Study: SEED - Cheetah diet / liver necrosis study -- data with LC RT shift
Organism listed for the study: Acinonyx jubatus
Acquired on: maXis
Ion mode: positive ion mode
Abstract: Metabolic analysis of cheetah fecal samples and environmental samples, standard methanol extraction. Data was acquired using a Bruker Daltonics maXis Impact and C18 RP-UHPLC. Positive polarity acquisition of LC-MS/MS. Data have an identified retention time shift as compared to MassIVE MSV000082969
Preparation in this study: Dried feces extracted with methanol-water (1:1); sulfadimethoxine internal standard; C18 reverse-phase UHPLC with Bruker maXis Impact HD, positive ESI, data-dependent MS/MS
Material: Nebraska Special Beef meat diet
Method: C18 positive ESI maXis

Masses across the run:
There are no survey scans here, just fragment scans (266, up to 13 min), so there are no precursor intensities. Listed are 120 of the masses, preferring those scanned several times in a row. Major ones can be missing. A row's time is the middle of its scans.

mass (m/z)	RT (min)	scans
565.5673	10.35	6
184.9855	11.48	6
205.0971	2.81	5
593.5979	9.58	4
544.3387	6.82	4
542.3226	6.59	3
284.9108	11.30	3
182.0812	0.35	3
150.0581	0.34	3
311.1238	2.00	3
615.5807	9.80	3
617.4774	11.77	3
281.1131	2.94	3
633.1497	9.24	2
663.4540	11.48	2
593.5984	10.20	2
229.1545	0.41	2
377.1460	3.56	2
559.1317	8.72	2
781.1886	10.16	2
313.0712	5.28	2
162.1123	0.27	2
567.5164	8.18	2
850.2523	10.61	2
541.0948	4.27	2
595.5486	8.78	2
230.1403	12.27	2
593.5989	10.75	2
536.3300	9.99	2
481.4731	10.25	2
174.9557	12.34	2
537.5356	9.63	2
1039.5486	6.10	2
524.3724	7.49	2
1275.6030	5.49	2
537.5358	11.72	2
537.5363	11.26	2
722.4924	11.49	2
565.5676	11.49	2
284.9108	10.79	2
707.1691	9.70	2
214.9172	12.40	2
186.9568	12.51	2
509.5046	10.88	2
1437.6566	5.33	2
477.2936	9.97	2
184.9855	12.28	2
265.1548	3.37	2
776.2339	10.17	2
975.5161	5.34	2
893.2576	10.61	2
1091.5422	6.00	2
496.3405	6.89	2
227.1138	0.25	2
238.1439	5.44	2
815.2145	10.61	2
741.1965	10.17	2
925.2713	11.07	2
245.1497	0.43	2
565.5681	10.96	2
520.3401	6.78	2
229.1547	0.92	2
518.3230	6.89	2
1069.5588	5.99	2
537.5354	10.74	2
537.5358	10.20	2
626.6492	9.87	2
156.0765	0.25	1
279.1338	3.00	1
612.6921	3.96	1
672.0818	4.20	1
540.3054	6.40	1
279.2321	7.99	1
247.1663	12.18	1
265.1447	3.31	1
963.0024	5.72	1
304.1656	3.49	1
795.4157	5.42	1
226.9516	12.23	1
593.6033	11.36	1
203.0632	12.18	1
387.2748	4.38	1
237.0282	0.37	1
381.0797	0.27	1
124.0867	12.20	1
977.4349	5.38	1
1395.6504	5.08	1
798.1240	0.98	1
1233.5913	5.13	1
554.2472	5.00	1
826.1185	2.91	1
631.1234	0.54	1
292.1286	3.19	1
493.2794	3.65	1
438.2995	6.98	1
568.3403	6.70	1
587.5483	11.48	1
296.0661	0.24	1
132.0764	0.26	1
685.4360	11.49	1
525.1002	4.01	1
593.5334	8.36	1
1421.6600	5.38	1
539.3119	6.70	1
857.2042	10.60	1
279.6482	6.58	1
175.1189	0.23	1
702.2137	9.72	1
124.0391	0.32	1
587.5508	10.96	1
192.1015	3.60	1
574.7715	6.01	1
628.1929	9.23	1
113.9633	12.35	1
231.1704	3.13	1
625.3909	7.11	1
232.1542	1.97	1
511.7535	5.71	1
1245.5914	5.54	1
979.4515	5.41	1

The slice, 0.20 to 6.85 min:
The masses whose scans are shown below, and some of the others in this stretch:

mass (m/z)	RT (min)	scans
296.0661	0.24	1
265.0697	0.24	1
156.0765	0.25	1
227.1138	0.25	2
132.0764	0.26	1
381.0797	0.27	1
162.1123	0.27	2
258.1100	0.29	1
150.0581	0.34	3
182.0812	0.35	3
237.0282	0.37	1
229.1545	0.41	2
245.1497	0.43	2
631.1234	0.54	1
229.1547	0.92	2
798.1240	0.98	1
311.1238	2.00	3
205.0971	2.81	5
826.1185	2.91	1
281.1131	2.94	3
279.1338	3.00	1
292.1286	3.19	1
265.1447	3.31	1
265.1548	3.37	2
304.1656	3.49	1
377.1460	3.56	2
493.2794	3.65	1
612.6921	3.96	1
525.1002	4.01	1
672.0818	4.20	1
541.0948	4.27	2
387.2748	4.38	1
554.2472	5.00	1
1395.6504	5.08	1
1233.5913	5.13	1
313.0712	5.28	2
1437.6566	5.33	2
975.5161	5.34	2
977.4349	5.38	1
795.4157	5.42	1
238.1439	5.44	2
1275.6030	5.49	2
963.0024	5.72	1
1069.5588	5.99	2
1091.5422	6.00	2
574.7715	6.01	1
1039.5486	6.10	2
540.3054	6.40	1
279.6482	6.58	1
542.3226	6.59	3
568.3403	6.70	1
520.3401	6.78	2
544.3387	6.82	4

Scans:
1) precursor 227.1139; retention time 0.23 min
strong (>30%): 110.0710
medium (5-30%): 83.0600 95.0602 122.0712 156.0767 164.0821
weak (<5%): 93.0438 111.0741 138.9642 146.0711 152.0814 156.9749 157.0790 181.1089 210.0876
[M+H]+, C9H14N4O3, NCCC(O)=NC(Cc1cnc[nH]1)C(=O)O, Carnosine [level 2]. Compound class: Organic acids and derivatives > Peptidomimetics.
Peak assignments: 83.0600 C4H7N2+ (*Cc1cnc[nH]1); 93.0438 C5H5N2+; 95.0602 C5H7N2+; 110.0710 C5H8N3+ histidine immonium; 122.0712 C6H8N3+; 146.0711 C8H8N3+; 152.0814 C7H10N3O+; 156.0767 C6H10N3O2+; 164.0821 C8H10N3O+; 181.1089 C8H13N4O+; 210.0876 C9H12N3O3+

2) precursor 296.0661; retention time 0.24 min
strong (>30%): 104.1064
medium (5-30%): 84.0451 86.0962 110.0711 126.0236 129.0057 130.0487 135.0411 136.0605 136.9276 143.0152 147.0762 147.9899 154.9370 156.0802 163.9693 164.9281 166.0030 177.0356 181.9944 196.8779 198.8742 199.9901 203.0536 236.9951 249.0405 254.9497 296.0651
[M+K]+ of C8H20NO6P; best candidate, uncertain: Glycero-3-phosphocholine, C[N+](C)(C)CCOP(=O)([O-])OCC(O)CO. Likely class: Glycerophospholipids.
Ranked candidates for C8H20NO6P [M+K]+: 58% Glycero-3-phosphocholine, C[N+](C)(C)CCOP(=O)([O-])OCC(O)CO; 42% none of these
Peak assignments: 84.0451 C4H6NO+; 86.0962 C5H12N+; 104.1064 C5H14NO+; 130.0487 C5H8NO3+; 166.0030 C2H10KNO3P+; 296.0651 C8H20KNO6P+ precursor

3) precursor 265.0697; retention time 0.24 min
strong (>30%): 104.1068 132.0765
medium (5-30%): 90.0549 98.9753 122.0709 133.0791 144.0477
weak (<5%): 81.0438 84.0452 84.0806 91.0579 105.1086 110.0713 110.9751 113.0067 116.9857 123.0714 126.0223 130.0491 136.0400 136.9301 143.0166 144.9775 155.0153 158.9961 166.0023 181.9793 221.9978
Appears at about the same time as scan 1, and together they fit one molecule, C9H14N4O3, as [M+H]+ there and [M+K]+ here. [M+K]+ of C9H14N4O3, probably Carnosine, NCCC(=O)NC(Cc1cnc[nH]1)C(=O)O. Another ion of the same compound would help confirm this.
Peak assignments: 90.0549 C3H8NO2+; 110.0713 C5H8N3+ histidine immonium; 122.0709 C6H8N3+; 132.0765 C4H10N3O2+

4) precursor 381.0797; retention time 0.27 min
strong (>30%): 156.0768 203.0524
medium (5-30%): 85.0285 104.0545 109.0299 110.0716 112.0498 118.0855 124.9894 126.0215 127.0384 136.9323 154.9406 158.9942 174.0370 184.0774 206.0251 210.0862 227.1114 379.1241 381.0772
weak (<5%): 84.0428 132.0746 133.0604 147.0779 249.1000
Small ions: 118.0855 C5H12NO2+, 112.0498 C4H6N3O+, 85.0285 C4H5O2+. No confident formula. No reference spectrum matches.

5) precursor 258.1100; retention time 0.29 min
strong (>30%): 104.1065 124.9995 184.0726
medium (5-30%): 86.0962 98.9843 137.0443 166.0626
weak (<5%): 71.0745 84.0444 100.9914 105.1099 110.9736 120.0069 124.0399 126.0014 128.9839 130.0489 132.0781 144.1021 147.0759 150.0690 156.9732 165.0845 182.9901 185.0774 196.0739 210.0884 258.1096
Elutes with scan 2, and the two masses fit one molecule, C8H20NO6P, as [M+K]+ there and [M+H]+ here. Tentative: Glycero-3-phosphocholine (C8H20NO6P, [M+H]+), C[N+](C)(C)CCOP(=O)([O-])OCC(O)CO, or a close isomer. Ambiguous: LPE O-3:0 (CCCOCC(O)COP(=O)(O)OCCN) fits too.
Peak assignments: 86.0962 C5H12N+; 98.9843 H4O4P+; 104.1065 C5H14NO+; 124.9995 C2H6O4P+; 166.0626 C5H13NO3P+; 184.0726 C5H15NO4P+; 258.1096 C8H21NO6P+ precursor

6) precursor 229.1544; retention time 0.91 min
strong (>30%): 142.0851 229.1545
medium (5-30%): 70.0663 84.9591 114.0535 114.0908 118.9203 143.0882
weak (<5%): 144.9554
[M]+ of C11H21N2O3; best candidate, uncertain: Tmap, CC(C(=O)N1CCCC1C(=O)[O-])[N+](C)(C)C. A better scan would help confirm this.
Ranked candidates for C11H20N2O3 [M]+: 56% Tmap, CC(C(=O)N1CCCC1C(=O)[O-])[N+](C)(C)C; 44% none of these
Peak assignments: 114.0908 C6H12NO+; 142.0851 C7H12NO2+; 229.1545 C11H21N2O3+ precursor

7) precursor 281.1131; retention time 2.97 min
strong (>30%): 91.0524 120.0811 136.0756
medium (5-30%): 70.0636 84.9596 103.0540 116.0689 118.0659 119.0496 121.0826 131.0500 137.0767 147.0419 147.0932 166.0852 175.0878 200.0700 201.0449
[M+H]+ of C13H16N2O5: Asp-Phe, NC(CC(=O)O)C(=O)NC(Cc1ccccc1)C(=O)O, or an isomer much like it. Likely class: Carboxylic acids and derivatives. A better scan would help confirm this.
Peak assignments: 103.0540 C8H7+; 119.0496 C8H7O+; 120.0811 C8H10N+; 136.0756 C8H10NO+; 166.0852 C9H12NO2+; 200.0700 C12H10NO2+

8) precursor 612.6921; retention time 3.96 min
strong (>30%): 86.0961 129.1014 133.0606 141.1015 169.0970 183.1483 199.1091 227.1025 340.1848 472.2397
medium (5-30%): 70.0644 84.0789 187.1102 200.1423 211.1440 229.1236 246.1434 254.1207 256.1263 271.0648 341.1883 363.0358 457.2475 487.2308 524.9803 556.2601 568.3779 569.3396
Small ions: 86.0961 C5H12N+, 70.0644 C4H8N+. No confident formula. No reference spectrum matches.

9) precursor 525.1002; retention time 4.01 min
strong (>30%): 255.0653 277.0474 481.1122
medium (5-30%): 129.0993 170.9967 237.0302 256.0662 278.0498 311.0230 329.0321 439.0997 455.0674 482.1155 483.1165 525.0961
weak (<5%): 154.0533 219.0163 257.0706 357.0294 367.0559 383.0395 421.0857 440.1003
[M+Na]+ of C24H22O12; probably Malonyldaidzin, O=C(O)CC(=O)OCC1OC(Oc2ccc3c(=O)c(-c4ccc(O)cc4)coc3c2)C(O)C(O)C1O or a near isomer.
Ranked candidates for C24H22O12 [M+Na]+: 43% Malonyldaidzin, O=C(O)CC(=O)OCC1OC(Oc2ccc3c(=O)c(-c4ccc(O)cc4)coc3c2)C(O)C(O)C1O; 7% O=C(O)CC(=O)OCC1OC(Oc2cc(O)c3c(=O)c(-c4ccccc4)coc3c2)C(O)C(O)C1O; 50% none of these
Peak assignments: 255.0653 C15H11O4+; 439.0997 C21H20NaO9+; 481.1122 C23H22NaO10+; 525.0961 C24H22NaO12+ precursor

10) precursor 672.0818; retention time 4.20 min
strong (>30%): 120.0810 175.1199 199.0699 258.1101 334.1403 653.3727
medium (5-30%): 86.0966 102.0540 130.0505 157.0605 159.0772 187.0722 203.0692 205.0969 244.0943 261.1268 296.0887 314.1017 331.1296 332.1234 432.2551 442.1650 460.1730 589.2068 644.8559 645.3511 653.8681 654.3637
Small ions: 157.0605 C6H9N2O3+, 130.0505 C5H8NO3+, 120.0810 C8H10N+, 102.0540 C4H8NO2+, 86.0966 C5H12N+. No confident formula. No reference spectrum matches.

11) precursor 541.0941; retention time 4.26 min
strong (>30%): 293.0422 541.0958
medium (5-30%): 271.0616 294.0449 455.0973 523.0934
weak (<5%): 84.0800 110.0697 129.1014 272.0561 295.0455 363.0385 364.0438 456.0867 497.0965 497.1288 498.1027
[M+Na]+ of C24H22O13; probably Malonylgenistin, O=C(O)CC(=O)OCC1OC(Oc2cc(O)c3c(=O)c(-c4ccc(O)cc4)coc3c2)C(O)C(O)C1O or a near isomer.
Ranked candidates for C24H22O13 [M+Na]+: 23% Malonylgenistin, O=C(O)CC(=O)OCC1OC(Oc2cc(O)c3c(=O)c(-c4ccc(O)cc4)coc3c2)C(O)C(O)C1O; 16% O=C(O)CC(=O)OCC1OC(Oc2cc(O)c3c(=O)cc(-c4ccc(O)cc4)oc3c2)C(O)C(O)C1O; 61% none of these
Peak assignments: 455.0973 C23H19O10+; 541.0958 C24H22NaO13+ precursor

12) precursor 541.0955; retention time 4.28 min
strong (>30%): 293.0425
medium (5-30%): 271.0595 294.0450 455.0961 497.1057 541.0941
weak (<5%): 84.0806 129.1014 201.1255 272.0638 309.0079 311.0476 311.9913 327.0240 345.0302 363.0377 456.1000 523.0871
[M+Na]+ of C24H22O13; probably Malonylgenistin, O=C(O)CC(=O)OCC1OC(Oc2cc(O)c3c(=O)c(-c4ccc(O)cc4)coc3c2)C(O)C(O)C1O or a near isomer.
Ranked candidates for C24H22O13 [M+Na]+: 23% Malonylgenistin, O=C(O)CC(=O)OCC1OC(Oc2cc(O)c3c(=O)c(-c4ccc(O)cc4)coc3c2)C(O)C(O)C1O; 16% O=C(O)CC(=O)OCC1OC(Oc2cc(O)c3c(=O)cc(-c4ccc(O)cc4)oc3c2)C(O)C(O)C1O; 61% none of these
Peak assignments: 271.0595 C15H11O5+; 497.1057 C23H22NaO11+; 541.0941 C24H22NaO13+ precursor

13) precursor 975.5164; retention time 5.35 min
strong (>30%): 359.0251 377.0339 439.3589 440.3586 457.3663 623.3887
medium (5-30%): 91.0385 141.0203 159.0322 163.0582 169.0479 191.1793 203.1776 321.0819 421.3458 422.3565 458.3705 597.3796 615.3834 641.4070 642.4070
Likely formula C48H78O20 ([M+H]+, ion C48H79O20+).

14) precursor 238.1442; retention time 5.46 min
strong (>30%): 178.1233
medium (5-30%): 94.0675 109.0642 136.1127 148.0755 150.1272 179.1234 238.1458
Likely formula C13H19NO3 ([M+H]+, ion C13H20NO3+). A better scan would help confirm this.
Peak assignments: 109.0642 C7H9O+; 136.1127 C9H14N+; 148.0755 C9H10NO+; 150.1272 C10H16N+; 178.1233 C11H16NO+; 238.1458 C13H20NO3+ precursor

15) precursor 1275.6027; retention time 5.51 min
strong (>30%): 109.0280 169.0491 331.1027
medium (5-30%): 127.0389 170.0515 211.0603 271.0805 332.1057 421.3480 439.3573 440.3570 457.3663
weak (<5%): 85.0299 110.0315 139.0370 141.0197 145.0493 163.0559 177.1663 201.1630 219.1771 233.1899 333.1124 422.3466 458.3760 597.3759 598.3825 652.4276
[M+H]+ of C61H94O28; probably Soyasaponin Af, CC(=O)OCC1OC(OC2C(O)COC(OC3C(O)C(C)(C)CC4C5=CCC6C7(C)CCC(OC8OC(C(=O)O)C(O)C(O)C8OC8OC(CO)C(O)C(O)C8O)C(C)(CO)C7CCC6(C)C5(C)CCC43C)C2O)C(OC(C)=O)C(OC(C)=O)C1OC(C)=O or a near isomer. Likely class: Organooxygen compounds.
Peak assignments: 109.0280 C6H5O2+; 127.0389 C6H7O3+; 169.0491 C8H9O4+; 211.0603 C10H11O5+; 271.0805 C12H15O7+; 331.1027 C14H19O9+; 421.3480 C30H45O+; 439.3573 C30H47O2+; 457.3663 C30H49O3+

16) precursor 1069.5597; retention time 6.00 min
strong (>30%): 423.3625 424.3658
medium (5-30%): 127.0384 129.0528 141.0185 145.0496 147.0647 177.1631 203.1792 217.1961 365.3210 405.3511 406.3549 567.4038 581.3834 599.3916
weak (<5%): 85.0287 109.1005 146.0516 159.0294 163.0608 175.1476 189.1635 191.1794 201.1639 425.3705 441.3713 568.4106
[M+H]+ of C54H84O21; probably Soyasaponin bg, CC1=C(O)C(=O)CC(OC2CC(C)(C)CC3C4=CCC5C6(C)CCC(OC7OC(C(=O)O)C(O)C(O)C7OC7OC(CO)C(O)C(O)C7OC7OC(C)C(O)C(O)C7O)C(C)(CO)C6CCC5(C)C4(C)CCC23C)O1 or a near isomer.
Peak assignments: 127.0384 C6H7O3+; 141.0185 C6H5O4+; 145.0496 C6H9O4+; 147.0647 C6H11O4+; 159.0294 C6H7O5+; 177.1631 C13H21+; 189.1635 C14H21+; 201.1639 C15H21+; 203.1792 C15H23+; 365.3210 C27H41+; 405.3511 C30H45+; 423.3625 C30H47O+; 441.3713 C30H49O2+; 599.3916 C36H55O7+

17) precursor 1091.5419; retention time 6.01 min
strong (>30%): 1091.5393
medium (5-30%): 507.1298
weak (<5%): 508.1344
Elutes with scan 16, and together they fit one molecule, C54H84O21, as [M+H]+ there and [M+Na]+ here. [M+Na]+ of C54H84O21; a weak lead is Soyasaponin bg, CC1=C(O)C(=O)CC(OC2CC(C)(C)CC3C4=CCC5C6(C)CCC(OC7OC(C(=O)O)C(O)C(O)C7OC7OC(CO)C(O)C(O)C7OC7OC(C)C(O)C(O)C7O)C(C)(CO)C6CCC5(C)C4(C)CCC23C)O1 or something close to it. Likely class: Prenol lipids. A better scan would help confirm this.

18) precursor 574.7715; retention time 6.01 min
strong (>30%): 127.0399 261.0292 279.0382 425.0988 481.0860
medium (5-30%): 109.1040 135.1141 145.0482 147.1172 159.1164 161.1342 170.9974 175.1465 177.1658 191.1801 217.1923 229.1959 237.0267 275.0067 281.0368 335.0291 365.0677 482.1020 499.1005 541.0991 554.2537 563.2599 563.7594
Small ions: 159.1164 C12H15+, 147.1172 C11H15+. No confident formula. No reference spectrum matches.

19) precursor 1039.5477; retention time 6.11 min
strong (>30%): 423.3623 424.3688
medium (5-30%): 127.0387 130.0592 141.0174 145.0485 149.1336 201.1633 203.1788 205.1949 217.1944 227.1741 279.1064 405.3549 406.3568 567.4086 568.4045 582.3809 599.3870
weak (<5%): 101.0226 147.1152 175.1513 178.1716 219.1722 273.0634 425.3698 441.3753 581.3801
[M+H]+ of C53H82O20; probably 3-Rha(1-2)Ara(1-2)GluA-22-DDMP Soyasaponenol B (NMR), CC1=C(O)C(=O)CC(OC2CC(C)(C)CC3C4=CCC5C6(C)CCC(OC7OC(C(=O)O)C(O)C(O)C7OC7OCC(O)C(O)C7OC7OC(C)C(O)C(O)C7O)C(C)(CO)C6CCC5(C)C4(C)CCC23C)O1 or a near isomer. Likely class: Organooxygen compounds.
Peak assignments: 101.0226 C4H5O3+; 127.0387 C6H7O3+; 141.0174 C6H5O4+; 145.0485 C6H9O4+; 201.1633 C15H21+; 203.1788 C15H23+; 205.1949 C15H25+; 217.1944 C16H25+; 279.1064 C11H19O8+; 405.3549 C23H49O5+; 406.3568 C30H46+•; 423.3623 C30H47O+; 424.3688 C30H48O+•; 581.3801 C36H53O6+

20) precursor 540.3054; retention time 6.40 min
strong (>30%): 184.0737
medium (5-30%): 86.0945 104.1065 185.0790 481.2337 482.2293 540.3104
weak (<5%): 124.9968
Ion formula probably C26H48NNaO7P+.
Peak assignments: 104.1065 C5H14NO+; 481.2337 C23H39NaO7P+; 482.2293 C22H38NNaO7P+; 540.3104 C26H48NNaO7P+ precursor

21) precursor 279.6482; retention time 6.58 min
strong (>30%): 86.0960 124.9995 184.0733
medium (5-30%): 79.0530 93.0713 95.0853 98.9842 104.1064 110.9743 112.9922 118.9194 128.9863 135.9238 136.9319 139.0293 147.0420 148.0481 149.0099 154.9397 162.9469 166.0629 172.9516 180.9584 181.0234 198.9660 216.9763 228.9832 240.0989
No confident formula. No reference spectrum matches.

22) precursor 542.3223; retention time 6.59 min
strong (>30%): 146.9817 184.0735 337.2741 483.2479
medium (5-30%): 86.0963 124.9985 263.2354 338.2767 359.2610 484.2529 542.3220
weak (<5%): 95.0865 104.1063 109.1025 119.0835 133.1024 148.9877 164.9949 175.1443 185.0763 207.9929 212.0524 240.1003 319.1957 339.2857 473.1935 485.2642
Ion formula probably C26H50NNaO7P+. Likely class: Glycerophospholipids.
Peak assignments: 86.0963 C5H12N+; 104.1063 C5H14NO+; 146.9817 C2H5NaO4P+; 337.2741 C21H37O3+; 483.2479 C23H41NaO7P+; 542.3220 C26H50NNaO7P+ precursor

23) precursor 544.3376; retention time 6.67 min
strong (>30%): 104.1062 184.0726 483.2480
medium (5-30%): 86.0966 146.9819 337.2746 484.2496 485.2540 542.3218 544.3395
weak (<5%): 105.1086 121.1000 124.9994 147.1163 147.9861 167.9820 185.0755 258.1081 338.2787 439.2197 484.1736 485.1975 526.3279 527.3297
The ion is C28H51NO7P+. Much of the strong signal is not assigned to this ion.

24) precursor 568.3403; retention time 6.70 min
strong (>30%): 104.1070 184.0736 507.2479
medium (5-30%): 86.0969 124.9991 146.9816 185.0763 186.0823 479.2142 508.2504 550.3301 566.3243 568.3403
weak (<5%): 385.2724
Likely the lipid LPC 22:6 (C30H50NO7P, [M+H]+).
Peak assignments: 86.0969 C5H12N+; 104.1070 C5H14NO+; 124.9991 C2H6O4P+; 184.0736 C5H15NO4P+; 550.3301 C30H49NO6P+; 568.3403 C30H51NO7P+ precursor

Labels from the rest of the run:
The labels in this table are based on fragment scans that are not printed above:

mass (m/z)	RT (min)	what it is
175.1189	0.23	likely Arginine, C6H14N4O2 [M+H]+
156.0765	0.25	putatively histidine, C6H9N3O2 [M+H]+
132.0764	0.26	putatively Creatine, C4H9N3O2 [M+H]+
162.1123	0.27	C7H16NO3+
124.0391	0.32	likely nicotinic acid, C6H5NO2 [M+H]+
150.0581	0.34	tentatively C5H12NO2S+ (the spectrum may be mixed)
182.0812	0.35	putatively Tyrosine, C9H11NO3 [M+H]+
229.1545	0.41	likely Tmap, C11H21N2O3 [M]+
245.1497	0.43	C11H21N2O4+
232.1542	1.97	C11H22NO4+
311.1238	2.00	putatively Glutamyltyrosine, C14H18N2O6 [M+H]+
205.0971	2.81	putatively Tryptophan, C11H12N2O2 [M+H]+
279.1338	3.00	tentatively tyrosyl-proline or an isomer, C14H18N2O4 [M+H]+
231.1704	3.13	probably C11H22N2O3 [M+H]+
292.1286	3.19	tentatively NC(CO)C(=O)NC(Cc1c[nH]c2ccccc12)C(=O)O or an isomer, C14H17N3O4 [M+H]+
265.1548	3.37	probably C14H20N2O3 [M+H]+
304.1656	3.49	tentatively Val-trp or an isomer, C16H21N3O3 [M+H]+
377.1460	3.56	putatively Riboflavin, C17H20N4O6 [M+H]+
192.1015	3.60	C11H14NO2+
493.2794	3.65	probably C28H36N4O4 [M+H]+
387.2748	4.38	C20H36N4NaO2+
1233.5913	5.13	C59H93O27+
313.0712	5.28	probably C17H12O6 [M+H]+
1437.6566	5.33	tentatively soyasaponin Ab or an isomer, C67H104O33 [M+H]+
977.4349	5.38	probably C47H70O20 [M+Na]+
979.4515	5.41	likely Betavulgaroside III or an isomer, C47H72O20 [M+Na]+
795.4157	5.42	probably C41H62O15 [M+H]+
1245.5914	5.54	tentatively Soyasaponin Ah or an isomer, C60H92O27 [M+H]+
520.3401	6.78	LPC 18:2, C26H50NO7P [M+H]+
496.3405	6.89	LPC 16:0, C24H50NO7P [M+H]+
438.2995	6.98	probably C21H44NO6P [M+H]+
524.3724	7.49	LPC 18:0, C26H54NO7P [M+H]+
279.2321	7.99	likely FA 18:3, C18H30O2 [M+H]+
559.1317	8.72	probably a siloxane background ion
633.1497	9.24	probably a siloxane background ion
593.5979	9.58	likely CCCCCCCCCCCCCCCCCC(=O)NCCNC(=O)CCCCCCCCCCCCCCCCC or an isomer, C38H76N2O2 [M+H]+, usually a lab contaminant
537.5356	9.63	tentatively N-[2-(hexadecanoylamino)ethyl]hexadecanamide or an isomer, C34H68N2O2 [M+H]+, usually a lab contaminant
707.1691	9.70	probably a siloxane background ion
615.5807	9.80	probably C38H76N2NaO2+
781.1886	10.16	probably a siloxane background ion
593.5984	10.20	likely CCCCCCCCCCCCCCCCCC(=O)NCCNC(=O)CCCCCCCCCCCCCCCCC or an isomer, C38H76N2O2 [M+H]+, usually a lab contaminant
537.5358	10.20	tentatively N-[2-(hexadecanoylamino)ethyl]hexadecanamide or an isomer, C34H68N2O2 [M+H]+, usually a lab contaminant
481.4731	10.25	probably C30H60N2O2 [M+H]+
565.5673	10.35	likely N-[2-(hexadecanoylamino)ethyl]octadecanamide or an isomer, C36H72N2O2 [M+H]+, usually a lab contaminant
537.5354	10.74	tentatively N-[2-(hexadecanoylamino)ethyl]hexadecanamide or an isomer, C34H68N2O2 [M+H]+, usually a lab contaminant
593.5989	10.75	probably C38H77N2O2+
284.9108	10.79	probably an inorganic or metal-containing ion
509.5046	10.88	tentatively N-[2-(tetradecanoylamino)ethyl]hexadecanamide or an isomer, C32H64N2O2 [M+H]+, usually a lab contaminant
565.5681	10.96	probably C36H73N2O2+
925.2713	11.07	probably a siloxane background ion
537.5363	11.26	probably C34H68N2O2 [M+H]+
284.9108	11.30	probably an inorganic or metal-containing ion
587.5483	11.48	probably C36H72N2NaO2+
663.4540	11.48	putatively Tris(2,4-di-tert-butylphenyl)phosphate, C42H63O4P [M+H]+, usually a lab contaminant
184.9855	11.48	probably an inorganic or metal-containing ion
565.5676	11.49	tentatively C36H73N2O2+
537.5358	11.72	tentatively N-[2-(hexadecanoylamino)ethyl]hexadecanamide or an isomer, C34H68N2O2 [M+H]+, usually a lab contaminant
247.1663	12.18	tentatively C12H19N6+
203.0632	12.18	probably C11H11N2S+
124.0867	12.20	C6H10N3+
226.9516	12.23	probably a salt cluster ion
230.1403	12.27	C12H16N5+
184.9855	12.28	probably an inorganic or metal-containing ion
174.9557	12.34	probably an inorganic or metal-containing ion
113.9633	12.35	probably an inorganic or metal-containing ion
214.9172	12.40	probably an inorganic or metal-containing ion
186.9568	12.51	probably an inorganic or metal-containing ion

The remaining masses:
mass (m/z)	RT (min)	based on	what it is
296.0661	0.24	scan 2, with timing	probably [M+K]+ of the molecule that gives 258.1100 (tentatively Glycero-3-phosphocholine or an isomer)
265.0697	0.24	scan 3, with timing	probably [M+K]+ of the molecule that gives 227.1138 (putatively Carnosine)
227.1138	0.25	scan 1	putatively Carnosine, C9H14N4O3 [M+H]+
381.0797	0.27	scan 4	not assigned
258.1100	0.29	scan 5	tentatively Glycero-3-phosphocholine or an isomer, C8H20NO6P [M+H]+
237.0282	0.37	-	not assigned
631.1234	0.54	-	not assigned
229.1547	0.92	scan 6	tentatively Tmap, C11H21N2O3 [M]+
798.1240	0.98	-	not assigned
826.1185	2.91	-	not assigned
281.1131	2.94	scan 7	likely Asp-Phe or an isomer, C13H16N2O5 [M+H]+
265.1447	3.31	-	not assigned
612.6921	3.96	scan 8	not assigned
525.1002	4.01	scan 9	likely Malonyldaidzin or an isomer, C24H22O12 [M+Na]+
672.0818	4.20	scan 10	not assigned
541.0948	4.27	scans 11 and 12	likely Malonylgenistin or an isomer, C24H22O13 [M+Na]+
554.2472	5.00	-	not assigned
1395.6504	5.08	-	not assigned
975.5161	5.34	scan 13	probably C48H78O20 [M+H]+
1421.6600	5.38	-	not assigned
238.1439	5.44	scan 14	probably C13H19NO3 [M+H]+
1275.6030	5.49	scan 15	likely Soyasaponin Af or an isomer, C61H94O28 [M+H]+
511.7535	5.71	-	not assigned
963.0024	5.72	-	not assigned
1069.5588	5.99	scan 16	likely Soyasaponin bg or an isomer, C54H84O21 [M+H]+
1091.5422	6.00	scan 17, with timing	probably [M+Na]+ of the molecule that gives 1069.5588 (likely Soyasaponin bg or an isomer)
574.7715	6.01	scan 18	not assigned
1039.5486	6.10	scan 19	likely 3-Rha(1-2)Ara(1-2)GluA-22-DDMP Soyasaponenol B (NMR) or an isomer, C53H82O20 [M+H]+
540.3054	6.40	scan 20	tentatively C26H48NNaO7P+
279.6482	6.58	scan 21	not assigned
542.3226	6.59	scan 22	tentatively C26H50NNaO7P+
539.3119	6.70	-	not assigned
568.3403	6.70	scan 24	likely LPC 22:6, C30H50NO7P [M+H]+
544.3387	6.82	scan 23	probably C28H51NO7P+ (the spectrum may be mixed)
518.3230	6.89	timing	probably [M+Na]+ of the molecule that gives 496.3405 (LPC 16:0)
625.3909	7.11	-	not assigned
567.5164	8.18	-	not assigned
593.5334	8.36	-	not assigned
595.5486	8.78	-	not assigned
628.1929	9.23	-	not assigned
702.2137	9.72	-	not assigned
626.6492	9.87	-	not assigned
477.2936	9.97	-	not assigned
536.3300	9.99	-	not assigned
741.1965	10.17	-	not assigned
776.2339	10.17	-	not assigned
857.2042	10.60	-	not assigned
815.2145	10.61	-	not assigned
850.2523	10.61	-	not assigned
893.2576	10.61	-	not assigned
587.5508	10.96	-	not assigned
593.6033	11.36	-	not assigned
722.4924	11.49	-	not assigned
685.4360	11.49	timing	probably [M+Na]+ of the molecule that gives 663.4540 (putatively Tris(2,4-di-tert-butylphenyl)phosphate), usually a lab contaminant
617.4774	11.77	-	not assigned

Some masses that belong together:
- At 0.25 min, 2 masses probably come from one molecule, putatively Carnosine (C9H14N4O3): 227.1138 [M+H]+ and 265.0697 [M+K]+.
- At 0.29 min, 2 masses probably come from one molecule, tentatively Glycero-3-phosphocholine or an isomer (C8H20NO6P): 258.1100 [M+H]+ and 296.0661 [M+K]+.
- At 5.99 min, 2 masses probably come from one molecule, likely Soyasaponin bg or an isomer (C54H84O21): 1069.5588 [M+H]+ and 1091.5422 [M+Na]+.
- At 6.89 min, 2 masses probably come from one molecule, LPC 16:0 (C24H50NO7P): 496.3405 [M+H]+ and 518.3230 [M+Na]+.
- At 11.48 min, 2 masses probably come from one molecule, putatively Tris(2,4-di-tert-butylphenyl)phosphate (C42H63O4P), usually a lab contaminant: 663.4540 [M+H]+ and 685.4360 [M+Na]+.